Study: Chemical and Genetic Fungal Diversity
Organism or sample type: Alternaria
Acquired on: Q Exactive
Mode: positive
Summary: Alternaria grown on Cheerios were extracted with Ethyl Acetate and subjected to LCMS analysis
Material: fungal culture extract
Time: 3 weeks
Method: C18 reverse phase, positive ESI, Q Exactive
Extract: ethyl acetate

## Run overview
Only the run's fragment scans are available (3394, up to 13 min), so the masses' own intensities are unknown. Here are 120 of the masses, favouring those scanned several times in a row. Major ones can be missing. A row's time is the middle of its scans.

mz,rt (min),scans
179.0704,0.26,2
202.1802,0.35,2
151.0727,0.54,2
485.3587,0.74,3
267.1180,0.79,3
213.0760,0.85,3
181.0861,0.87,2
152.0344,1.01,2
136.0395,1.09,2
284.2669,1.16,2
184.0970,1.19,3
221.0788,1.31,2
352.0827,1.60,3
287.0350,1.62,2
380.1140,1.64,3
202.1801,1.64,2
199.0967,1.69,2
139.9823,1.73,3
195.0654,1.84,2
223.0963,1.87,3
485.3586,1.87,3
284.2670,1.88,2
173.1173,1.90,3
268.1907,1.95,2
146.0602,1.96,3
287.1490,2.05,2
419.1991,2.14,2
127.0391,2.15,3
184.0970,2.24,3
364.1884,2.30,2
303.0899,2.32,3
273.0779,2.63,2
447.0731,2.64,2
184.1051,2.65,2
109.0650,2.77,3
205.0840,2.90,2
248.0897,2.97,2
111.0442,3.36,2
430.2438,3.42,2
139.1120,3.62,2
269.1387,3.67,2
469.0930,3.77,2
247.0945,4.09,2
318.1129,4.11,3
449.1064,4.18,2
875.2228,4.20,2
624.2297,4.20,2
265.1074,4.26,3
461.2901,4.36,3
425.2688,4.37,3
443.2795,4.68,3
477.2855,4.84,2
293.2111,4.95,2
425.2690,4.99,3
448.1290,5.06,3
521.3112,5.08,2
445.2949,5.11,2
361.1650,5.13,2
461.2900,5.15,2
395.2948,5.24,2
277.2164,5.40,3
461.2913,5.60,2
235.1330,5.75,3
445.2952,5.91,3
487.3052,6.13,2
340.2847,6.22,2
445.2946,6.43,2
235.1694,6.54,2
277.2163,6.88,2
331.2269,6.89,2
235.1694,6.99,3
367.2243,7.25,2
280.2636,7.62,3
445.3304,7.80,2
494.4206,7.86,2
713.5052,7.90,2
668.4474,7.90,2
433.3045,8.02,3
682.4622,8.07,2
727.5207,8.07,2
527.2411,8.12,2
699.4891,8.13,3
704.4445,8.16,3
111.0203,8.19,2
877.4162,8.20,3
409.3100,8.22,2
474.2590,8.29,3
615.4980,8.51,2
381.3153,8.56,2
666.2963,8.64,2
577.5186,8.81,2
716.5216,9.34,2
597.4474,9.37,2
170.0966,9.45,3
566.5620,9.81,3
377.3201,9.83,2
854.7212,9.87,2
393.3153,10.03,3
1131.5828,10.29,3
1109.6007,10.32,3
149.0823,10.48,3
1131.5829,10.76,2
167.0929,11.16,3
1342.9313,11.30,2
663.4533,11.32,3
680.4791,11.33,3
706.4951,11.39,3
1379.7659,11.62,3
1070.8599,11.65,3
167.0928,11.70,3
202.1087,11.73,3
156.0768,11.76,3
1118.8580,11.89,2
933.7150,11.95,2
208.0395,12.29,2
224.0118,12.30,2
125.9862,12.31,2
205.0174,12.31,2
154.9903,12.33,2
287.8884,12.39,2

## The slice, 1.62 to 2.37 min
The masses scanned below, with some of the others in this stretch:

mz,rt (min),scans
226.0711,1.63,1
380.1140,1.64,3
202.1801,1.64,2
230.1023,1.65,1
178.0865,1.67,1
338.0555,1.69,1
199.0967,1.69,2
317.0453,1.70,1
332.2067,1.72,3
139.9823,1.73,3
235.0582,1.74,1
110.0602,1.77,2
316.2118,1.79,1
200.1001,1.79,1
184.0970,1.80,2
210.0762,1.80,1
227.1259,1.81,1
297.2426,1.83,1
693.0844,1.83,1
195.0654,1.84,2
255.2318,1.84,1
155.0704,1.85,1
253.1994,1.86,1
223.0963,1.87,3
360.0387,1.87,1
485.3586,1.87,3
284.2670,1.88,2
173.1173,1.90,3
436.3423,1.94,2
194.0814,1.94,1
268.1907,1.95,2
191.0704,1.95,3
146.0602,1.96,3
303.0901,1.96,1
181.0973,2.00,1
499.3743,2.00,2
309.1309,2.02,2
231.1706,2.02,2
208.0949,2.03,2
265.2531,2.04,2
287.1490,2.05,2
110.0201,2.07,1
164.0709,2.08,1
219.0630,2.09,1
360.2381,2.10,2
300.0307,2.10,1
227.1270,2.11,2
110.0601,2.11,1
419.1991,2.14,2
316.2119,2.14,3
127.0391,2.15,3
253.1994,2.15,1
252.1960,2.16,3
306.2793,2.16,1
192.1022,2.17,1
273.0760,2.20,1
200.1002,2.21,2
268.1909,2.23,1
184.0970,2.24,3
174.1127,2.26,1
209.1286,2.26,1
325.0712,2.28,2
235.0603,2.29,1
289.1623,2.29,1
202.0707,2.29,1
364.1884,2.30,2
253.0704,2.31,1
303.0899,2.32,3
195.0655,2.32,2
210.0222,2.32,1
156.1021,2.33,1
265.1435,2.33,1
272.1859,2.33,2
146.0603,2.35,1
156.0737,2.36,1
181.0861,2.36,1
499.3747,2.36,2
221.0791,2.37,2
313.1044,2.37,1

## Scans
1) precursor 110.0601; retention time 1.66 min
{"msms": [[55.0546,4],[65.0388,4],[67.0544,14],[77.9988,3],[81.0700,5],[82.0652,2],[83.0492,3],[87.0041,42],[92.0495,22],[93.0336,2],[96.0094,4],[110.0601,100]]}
Composition C6H8NO+; not identified further. Possibly formed in the source.

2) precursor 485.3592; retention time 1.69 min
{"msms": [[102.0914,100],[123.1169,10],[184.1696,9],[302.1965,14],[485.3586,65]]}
[M+H]+ of C26H48N2O6, probably CC1(C)CC(OC(=O)CCC(=O)OC2CC(C)(C)N(CCO)C(C)(C)C2)CC(C)(C)N1CCO. Class: Piperidines.
Candidates for C26H48N2O6 [M+H]+, with the chance of each:
0.72 CC1(C)CC(OC(=O)CCC(=O)OC2CC(C)(C)N(CCO)C(C)(C)C2)CC(C)(C)N1CCO
0.04 CCON1C(C)(C)CC(OC(=O)CCC(=O)OC2CC(C)(C)N(OCC)C(C)(C)C2)CC1(C)C
0.24 other
Peaks:
485.3586: C26H49N2O6+ precursor
302.1965: C15H28NO5+
184.1696: C11H22NO+
123.1169: C9H15+
102.0914: C5H12NO+

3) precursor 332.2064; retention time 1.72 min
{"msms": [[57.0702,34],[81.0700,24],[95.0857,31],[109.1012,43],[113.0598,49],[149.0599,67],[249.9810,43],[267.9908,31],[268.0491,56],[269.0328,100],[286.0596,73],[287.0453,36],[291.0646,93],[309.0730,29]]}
Ion formula probably C16H30NO6+. A better scan would help confirm this.

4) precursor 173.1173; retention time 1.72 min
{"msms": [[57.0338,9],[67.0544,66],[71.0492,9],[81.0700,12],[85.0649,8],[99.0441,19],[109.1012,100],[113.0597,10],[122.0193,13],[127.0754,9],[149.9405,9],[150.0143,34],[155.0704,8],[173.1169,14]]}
Ion C9H17O3+, likely [M+H]+ of C9H16O3; structure open.
Peaks:
173.1169: C9H17O3+ precursor
127.0754: C7H11O2+ (C2H6O lost)
113.0597: C6H9O2+ (C3H8O lost)
109.1012: C8H13+ (CH2O2 + H2O lost)
99.0441: C5H7O2+ (C4H10O lost)
85.0649: C5H9O+ (C4H8O2 lost)
81.0700: C6H9+ (C3H8O3 lost)
71.0492: C4H7O+
67.0544: C5H7+
57.0338: C3H5O+

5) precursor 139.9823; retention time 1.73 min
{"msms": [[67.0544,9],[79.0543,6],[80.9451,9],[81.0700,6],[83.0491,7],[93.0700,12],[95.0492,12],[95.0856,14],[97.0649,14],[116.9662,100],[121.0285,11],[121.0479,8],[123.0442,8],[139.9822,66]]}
Formula: undetermined. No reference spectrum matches.

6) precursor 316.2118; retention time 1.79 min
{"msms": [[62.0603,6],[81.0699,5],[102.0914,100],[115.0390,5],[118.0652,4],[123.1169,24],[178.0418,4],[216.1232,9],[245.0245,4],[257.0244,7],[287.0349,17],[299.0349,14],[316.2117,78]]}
[M+H]+ of C16H29NO5; a weak lead is COC(=O)CCC(=O)OCCN1C(C)(C)CC(O)CC1(C)C or something close to it.
Candidates for C16H29NO5 [M+H]+, with the chance of each:
0.12 COC(=O)CCC(=O)OCCN1C(C)(C)CC(O)CC1(C)C
0.03 C=C(CC(=O)OC)OOCCN1C(C)(C)CC(O)CC1(C)C
0.85 other
Peaks:
316.2117: C16H30NO5+ precursor
216.1232: C10H18NO4+
123.1169: C9H15+
118.0652: C8H8N+
115.0390: C5H7O3+
102.0914: C5H12NO+
81.0699: C6H9+
62.0603: C2H8NO+

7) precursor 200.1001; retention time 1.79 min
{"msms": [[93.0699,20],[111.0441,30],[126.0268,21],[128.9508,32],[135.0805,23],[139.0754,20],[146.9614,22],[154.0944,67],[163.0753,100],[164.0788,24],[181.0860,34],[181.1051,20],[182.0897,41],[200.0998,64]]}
Ion C10H15O4+, likely [M+H]+ of C10H14O4; structure open. The selected precursor is its M+1 isotope peak.

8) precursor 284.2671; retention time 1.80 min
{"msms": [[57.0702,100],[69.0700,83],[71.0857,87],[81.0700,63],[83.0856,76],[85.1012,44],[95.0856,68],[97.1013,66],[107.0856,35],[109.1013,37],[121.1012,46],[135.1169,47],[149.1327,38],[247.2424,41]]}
Low-mass fragments fit 83.0856 C6H11+, 81.0700 C6H9+, 71.0857 C5H11+, 69.0700 C5H9+, 57.0702 C4H9+. Formula: undetermined. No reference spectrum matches.

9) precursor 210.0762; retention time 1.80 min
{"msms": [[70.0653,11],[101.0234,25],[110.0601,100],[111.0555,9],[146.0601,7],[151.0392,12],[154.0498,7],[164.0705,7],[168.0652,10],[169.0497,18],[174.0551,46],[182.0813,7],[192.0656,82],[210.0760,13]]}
Ion C10H12NO4+, likely [M+H]+ of C10H11NO4; structure open.
Candidates for C10H11NO4 [M+H]+, with the chance of each:
0.38 4-(2-hydroxyanilino)-4-oxobutanoic acid, O=C(O)CCC(=O)Nc1ccccc1O
0.06 4-(2-amino-5-hydroxyphenyl)-4-oxobutanoic acid, Nc1ccc(O)cc1C(=O)CCC(=O)O
0.56 other
Peaks:
210.0760: C10H12NO4+ precursor
192.0656: C10H10NO3+ (H2O lost)
182.0813: C9H12NO3+ (CO lost)
174.0551: C10H8NO2+ (2 H2O lost)
169.0497: C8H9O4+ (C2H3N lost)
168.0652: C8H10NO3+ (C2H2O lost)
164.0705: C9H10NO2+ (CH2O2 lost)
154.0498: C7H8NO3+ (C3H4O lost)
151.0392: C8H7O3+ (C2H5NO lost)
146.0601: C9H8NO+ (CH2O2 + H2O lost)
110.0601: C6H8NO+
101.0234: C4H5O3+
70.0653: C4H8N+

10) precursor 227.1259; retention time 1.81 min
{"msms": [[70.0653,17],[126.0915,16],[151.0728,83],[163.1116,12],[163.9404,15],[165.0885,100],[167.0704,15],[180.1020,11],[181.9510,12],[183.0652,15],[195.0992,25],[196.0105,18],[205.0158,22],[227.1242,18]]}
Neutral losses: CH4O to 195.0992. Low-mass fragments fit 163.1116 C11H15O+, 70.0653 C4H8N+. Often a marker: 70.0653 (proline immonium); isomers are possible. Formula: undetermined. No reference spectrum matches.

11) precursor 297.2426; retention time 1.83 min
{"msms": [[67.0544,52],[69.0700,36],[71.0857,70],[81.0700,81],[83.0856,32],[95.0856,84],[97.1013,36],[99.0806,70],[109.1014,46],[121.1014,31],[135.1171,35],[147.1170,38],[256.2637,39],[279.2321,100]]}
Neutral losses: H2O to 279.2321. Low-mass fragments fit 135.1171 C10H15+, 121.1014 C9H13+, 109.1014 C8H13+, 99.0806 C6H11O+, 97.1013 C7H13+, 95.0856 C7H11+, 83.0856 C6H11+, 81.0700 C6H9+, 71.0857 C5H11+, 69.0700 C5H9+, 67.0544 C5H7+. Formula: undetermined. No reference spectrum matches.

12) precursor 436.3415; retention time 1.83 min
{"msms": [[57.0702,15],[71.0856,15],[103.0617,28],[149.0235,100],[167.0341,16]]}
Ion C26H46NO4+, likely [M+NH4]+ of C26H42O4; structure open.
Candidates for C26H42O4 [M+NH4]+, with the chance of each:
0.13 Dinonyl phthalate, CCCCCCCCCOC(=O)c1ccccc1C(=O)OCCCCCCCCC
0.04 Di(2,6-dimethyl-4-heptyl) phthalate, CC(C)CC(CC(C)C)OC(=O)c1ccccc1C(=O)OC(CC(C)C)CC(C)C
0.83 other
Peaks:
167.0341: C8H7O4+
149.0235: C8H5O3+
71.0856: C5H11+
57.0702: C4H9+

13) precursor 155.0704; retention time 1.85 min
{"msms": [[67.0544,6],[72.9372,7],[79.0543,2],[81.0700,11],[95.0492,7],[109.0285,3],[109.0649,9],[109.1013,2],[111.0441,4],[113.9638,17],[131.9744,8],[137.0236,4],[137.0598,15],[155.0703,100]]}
Ion C8H11O3+, likely [M+H]+ of C8H10O3; structure open.
Peaks:
155.0703: C8H11O3+ precursor
137.0598: C8H9O2+ (H2O lost)
111.0441: C6H7O2+ (C2H4O lost)
109.0649: C7H9O+ (CH2O2 lost)
109.0285: C6H5O2+ (C2H6O lost)
95.0492: C6H7O+ (C2H4O2 lost)
81.0700: C6H9+ (C2H2O3 lost)
79.0543: C6H7+ (C2H4O3 lost)
67.0544: C5H7+ (C3H4O3 lost)

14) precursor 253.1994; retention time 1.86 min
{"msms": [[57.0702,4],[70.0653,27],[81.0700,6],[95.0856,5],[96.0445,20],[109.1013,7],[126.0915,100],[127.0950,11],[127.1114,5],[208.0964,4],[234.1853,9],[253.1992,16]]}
Composition C15H26NO2+; not identified further. The selected precursor is its M+1 isotope peak.

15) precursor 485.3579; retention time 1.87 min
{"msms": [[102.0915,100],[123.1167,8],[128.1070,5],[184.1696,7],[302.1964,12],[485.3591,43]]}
[M+H]+ of C26H48N2O6, probably CC1(C)CC(OC(=O)CCC(=O)OC2CC(C)(C)N(CCO)C(C)(C)C2)CC(C)(C)N1CCO.
Candidates for C26H48N2O6 [M+H]+, with the chance of each:
0.72 CC1(C)CC(OC(=O)CCC(=O)OC2CC(C)(C)N(CCO)C(C)(C)C2)CC(C)(C)N1CCO
0.04 CCON1C(C)(C)CC(OC(=O)CCC(=O)OC2CC(C)(C)N(OCC)C(C)(C)C2)CC1(C)C
0.24 other
Peaks:
485.3591: C26H49N2O6+ precursor
302.1964: C15H28NO5+
184.1696: C11H22NO+
128.1070: C7H14NO+
123.1167: C9H15+
102.0915: C5H12NO+

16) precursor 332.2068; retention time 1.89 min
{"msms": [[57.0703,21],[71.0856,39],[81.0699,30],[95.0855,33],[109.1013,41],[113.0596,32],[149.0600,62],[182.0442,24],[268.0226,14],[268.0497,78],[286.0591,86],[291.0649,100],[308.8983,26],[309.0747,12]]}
Ion formula probably C16H30NO6+. A better scan would help confirm this.

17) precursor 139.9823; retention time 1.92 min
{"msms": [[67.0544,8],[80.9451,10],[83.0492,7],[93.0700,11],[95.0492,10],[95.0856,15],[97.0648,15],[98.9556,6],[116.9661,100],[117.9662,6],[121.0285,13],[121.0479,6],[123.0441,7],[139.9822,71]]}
Formula: undetermined. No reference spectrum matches.

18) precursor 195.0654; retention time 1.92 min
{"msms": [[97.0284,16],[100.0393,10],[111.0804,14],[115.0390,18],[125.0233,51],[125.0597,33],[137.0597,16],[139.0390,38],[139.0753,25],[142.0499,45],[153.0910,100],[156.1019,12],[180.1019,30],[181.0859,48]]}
Ion C10H11O4+, likely [M+H]+ of C10H10O4; structure open. Some main peaks are unassigned, so the spectrum may be mixed.

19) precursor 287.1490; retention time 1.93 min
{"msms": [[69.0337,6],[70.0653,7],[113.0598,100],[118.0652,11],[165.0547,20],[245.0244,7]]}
[M+H]+ of C14H22O6; best candidate, uncertain: C=C(C)C(=O)OCCOCCOCCOC(=O)C(=C)C. A better scan would help confirm this.
Candidates for C14H22O6 [M+H]+, with the chance of each:
0.59 C=C(C)C(=O)OCCOCCOCCOC(=O)C(=C)C
0.41 other
Peaks:
113.0598: C6H9O2+
69.0337: C4H5O+

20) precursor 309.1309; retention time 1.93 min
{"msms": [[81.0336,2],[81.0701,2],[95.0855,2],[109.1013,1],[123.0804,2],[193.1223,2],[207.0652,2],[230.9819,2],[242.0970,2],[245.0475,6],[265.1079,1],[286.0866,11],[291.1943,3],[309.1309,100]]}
Composition C14H22NaO6+; not identified further. A better scan would help confirm this.

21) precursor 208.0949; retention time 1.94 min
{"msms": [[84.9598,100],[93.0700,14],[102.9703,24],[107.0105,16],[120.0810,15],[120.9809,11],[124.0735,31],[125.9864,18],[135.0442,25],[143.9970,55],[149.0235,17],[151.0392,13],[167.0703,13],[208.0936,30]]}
Ion formula probably C9H15NNaO3+. This ion alone may not settle the call. Some main peaks are unassigned, so the spectrum may be mixed.

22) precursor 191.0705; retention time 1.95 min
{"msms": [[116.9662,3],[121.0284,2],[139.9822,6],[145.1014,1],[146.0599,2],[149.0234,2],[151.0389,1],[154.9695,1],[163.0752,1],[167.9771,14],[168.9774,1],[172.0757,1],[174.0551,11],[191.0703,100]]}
Ion formula probably C11H11O3+. A better scan would help confirm this.

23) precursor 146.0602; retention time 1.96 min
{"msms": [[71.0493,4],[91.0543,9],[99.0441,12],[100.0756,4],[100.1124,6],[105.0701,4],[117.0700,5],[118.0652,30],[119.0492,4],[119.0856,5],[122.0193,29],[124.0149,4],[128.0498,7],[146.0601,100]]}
Ion formula probably C9H8NO+.

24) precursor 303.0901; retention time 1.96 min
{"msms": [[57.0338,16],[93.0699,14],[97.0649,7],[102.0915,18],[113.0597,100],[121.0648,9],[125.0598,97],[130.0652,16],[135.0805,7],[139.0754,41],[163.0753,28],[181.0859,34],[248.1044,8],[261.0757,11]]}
Low-mass fragments fit 139.0754 C8H11O2+, 135.0805 C9H11O+, 130.0652 C9H8N+, 125.0598 C7H9O2+, 121.0648 C8H9O+, 113.0597 C6H9O2+, 102.0915 C5H12NO+, 97.0649 C6H9O+, 93.0699 C7H9+, 57.0338 C3H5O+. Often a marker: 130.0652 (indole methylene); isomers are possible. Formula: undetermined. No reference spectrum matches.

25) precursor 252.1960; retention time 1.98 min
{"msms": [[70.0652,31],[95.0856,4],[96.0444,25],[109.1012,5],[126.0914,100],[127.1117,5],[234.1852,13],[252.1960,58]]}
Composition C15H26NO2+; not identified further.
Peaks:
252.1960: C15H26NO2+ precursor
234.1852: C15H24NO+ (H2O lost)
127.1117: C8H15O+
126.0914: C7H12NO+
109.1012: C8H13+
96.0444: C5H6NO+
95.0856: C7H11+
70.0652: C4H8N+

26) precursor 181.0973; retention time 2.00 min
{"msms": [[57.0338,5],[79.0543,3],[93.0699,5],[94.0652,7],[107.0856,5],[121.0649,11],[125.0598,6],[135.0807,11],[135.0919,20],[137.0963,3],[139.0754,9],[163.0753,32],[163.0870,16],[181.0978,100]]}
Composition C9H13N2O2+; not identified further.
Peaks:
181.0978: C9H13N2O2+ precursor
163.0870: C9H11N2O+ (H2O lost)
139.0754: C8H11O2+ (CH2N2 lost)
135.0919: C8H11N2+ (CH2O2 lost)
125.0598: C7H9O2+ (C2H4N2 lost)
121.0649: C8H9O+ (CH4N2O lost)
107.0856: C8H11+ (CH2N2O2 lost)
94.0652: C6H8N+ (C3H5NO2 lost)
93.0699: C7H9+ (C2H4N2O2 lost)
79.0543: C6H7+
57.0338: C3H5O+

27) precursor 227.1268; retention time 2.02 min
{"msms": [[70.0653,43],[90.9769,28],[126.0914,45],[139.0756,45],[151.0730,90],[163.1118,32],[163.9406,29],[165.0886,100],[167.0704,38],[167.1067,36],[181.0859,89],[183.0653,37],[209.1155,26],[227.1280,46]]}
Neutral losses: H2O to 209.1155, C2H6O to 181.0859, C2H4O2 to 167.1067, CH2O2 + H2O to 163.1118. Low-mass fragments fit 167.0704 C9H11O3+, 163.1118 C11H15O+, 139.0756 C8H11O2+, 70.0653 C4H8N+. Often a marker: 70.0653 (proline immonium); isomers are possible. Formula: undetermined. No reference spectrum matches.

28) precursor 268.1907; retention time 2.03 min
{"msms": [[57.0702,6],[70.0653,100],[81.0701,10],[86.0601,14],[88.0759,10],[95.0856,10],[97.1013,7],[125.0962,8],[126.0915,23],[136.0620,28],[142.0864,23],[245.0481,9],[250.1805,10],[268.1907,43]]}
Composition C15H26NO3+; not identified further.
Peaks:
268.1907: C15H26NO3+ precursor
250.1805: C15H24NO2+ (H2O lost)
142.0864: C7H12NO2+
126.0915: C7H12NO+
125.0962: C8H13O+
97.1013: C7H13+
95.0856: C7H11+
88.0759: C4H10NO+
86.0601: C4H8NO+
81.0701: C6H9+
70.0653: C4H8N+
57.0702: C4H9+

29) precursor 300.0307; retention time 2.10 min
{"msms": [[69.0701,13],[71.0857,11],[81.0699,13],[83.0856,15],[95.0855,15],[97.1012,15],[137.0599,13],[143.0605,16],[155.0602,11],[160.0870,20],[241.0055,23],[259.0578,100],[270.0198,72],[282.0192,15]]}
Neutral losses: H2O to 282.0192, CH2O to 270.0198. Low-mass fragments fit 97.1012 C7H13+, 95.0855 C7H11+, 83.0856 C6H11+, 81.0699 C6H9+, 71.0857 C5H11+, 69.0701 C5H9+. Formula: undetermined. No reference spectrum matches.

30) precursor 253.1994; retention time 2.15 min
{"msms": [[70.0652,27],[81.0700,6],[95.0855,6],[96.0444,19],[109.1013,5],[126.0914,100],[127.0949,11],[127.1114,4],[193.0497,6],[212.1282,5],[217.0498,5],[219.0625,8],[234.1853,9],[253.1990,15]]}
Composition C15H26NO2+; not identified further. The selected precursor is its M+1 isotope peak.

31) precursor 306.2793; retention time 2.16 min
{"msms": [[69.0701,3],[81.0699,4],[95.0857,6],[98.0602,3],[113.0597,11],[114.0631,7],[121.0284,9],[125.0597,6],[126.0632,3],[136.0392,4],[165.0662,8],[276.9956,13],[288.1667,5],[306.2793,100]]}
Ion formula probably C20H36NO+.

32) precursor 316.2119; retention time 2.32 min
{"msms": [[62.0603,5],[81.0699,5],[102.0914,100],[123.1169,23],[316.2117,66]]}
Ion C16H30NO5+, likely [M+H]+ of C16H29NO5; structure open.
Candidates for C16H29NO5 [M+H]+, with the chance of each:
0.11 COC(=O)CCC(=O)OCCN1C(C)(C)CC(O)CC1(C)C
0.03 CC1(C)CC(OC(=O)CCCC(=O)O)CC(C)(C)N1CCO (in silico)
0.03 COC(=O)CCC(=O)OC1CC(C)(C)N(CCO)C(C)(C)C1 (in silico)
0.83 other
Peaks:
316.2117: C16H30NO5+ precursor
123.1169: C9H15+
102.0914: C5H12NO+
81.0699: C6H9+
62.0603: C2H8NO+

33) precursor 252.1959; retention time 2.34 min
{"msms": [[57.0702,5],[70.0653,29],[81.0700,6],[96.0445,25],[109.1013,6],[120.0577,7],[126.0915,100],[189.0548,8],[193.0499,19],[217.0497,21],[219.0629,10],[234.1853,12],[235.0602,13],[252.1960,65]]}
Composition C15H26NO2+; not identified further.
Peaks:
252.1960: C15H26NO2+ precursor
234.1853: C15H24NO+ (H2O lost)
126.0915: C7H12NO+
109.1013: C8H13+
96.0445: C5H6NO+
81.0700: C6H9+
70.0653: C4H8N+
57.0702: C4H9+

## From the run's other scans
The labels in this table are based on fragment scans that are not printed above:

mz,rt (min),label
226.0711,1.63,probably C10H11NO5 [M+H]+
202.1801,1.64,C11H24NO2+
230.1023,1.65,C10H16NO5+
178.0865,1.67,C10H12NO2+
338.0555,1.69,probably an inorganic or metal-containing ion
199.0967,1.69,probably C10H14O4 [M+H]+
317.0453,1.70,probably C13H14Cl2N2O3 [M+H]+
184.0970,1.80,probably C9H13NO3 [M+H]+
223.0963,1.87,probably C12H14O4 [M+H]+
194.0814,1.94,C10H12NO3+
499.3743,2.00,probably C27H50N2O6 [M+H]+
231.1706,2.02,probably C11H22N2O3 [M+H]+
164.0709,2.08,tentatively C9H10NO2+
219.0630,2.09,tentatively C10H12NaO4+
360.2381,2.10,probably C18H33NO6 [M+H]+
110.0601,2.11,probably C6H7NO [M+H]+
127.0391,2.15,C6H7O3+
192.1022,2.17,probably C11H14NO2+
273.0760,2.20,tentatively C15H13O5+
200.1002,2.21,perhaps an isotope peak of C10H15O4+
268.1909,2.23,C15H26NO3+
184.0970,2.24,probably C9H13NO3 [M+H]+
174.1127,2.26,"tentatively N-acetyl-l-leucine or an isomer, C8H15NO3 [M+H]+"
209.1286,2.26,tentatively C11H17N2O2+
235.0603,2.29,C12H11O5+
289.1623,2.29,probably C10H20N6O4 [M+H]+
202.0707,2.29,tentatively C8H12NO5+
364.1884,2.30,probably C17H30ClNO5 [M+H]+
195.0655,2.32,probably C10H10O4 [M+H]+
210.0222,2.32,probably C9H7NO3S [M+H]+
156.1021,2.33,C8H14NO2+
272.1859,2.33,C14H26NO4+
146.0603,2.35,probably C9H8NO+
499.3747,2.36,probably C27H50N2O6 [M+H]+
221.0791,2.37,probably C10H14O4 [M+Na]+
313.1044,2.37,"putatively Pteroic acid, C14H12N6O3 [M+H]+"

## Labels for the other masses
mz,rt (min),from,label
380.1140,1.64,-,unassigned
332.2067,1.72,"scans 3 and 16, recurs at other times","tentatively C16H30NO6+ (perhaps background, or a peak's tail)"
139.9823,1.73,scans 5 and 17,unassigned
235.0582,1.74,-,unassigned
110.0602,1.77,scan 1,probably C6H8NO+
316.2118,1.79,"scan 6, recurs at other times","tentatively COC(=O)CCC(=O)OCCN1C(C)(C)CC(O)CC1(C)C or an isomer, C16H29NO5 [M+H]+, usually a lab contaminant (perhaps background, or a peak's tail)"
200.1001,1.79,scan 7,perhaps an isotope peak of C10H15O4+
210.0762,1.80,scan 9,probably C10H11NO4 [M+H]+
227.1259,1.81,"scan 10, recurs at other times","unassigned (perhaps background, or a peak's tail)"
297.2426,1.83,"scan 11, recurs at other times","unassigned (perhaps background, or a peak's tail)"
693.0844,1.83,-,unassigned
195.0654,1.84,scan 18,probably C10H10O4 [M+H]+ (the spectrum may be mixed)
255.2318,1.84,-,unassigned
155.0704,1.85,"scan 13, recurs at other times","probably C8H10O3 [M+H]+ (perhaps background, or a peak's tail)"
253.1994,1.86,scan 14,perhaps an isotope peak of C15H26NO2+
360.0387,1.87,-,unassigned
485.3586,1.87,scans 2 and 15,"likely CC1(C)CC(OC(=O)CCC(=O)OC2CC(C)(C)N(CCO)C(C)(C)C2)CC(C)(C)N1CCO, C26H48N2O6 [M+H]+, usually a lab contaminant"
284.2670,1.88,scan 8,unassigned
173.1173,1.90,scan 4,probably C9H16O3 [M+H]+
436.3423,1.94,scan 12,probably C26H42O4 [M+NH4]+
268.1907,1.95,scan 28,C15H26NO3+
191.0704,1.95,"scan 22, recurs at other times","tentatively C11H11O3+ (perhaps background, or a peak's tail)"
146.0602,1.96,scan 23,tentatively C9H8NO+
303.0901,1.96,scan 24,unassigned
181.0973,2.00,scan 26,C9H13N2O2+
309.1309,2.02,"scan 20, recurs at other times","probably C14H22NaO6+ (perhaps background, or a peak's tail)"
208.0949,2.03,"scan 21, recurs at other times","tentatively C9H15NNaO3+ (the spectrum may be mixed) (perhaps background, or a peak's tail)"
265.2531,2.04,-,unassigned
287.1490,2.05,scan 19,"tentatively C=C(C)C(=O)OCCOCCOCCOC(=O)C(=C)C, C14H22O6 [M+H]+, usually a lab contaminant"
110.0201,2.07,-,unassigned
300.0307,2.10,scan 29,unassigned
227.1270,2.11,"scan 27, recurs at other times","unassigned (perhaps background, or a peak's tail)"
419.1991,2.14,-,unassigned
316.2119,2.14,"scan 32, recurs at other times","probably C16H29NO5 [M+H]+ (perhaps background, or a peak's tail)"
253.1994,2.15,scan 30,perhaps an isotope peak of C15H26NO2+
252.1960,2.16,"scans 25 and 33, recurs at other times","C15H26NO2+ (perhaps background, or a peak's tail)"
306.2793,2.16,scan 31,tentatively C20H36NO+
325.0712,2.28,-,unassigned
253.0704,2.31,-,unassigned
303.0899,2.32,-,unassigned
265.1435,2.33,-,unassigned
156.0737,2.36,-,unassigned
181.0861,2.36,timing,probably [M+H-H2O]+ of the molecule that gives 221.0791 (C10H14O4)

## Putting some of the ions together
- At 2.37 min, 2 masses probably come from one molecule, C10H14O4: 221.0791 [M+Na]+ and 181.0861 [M+H-H2O]+.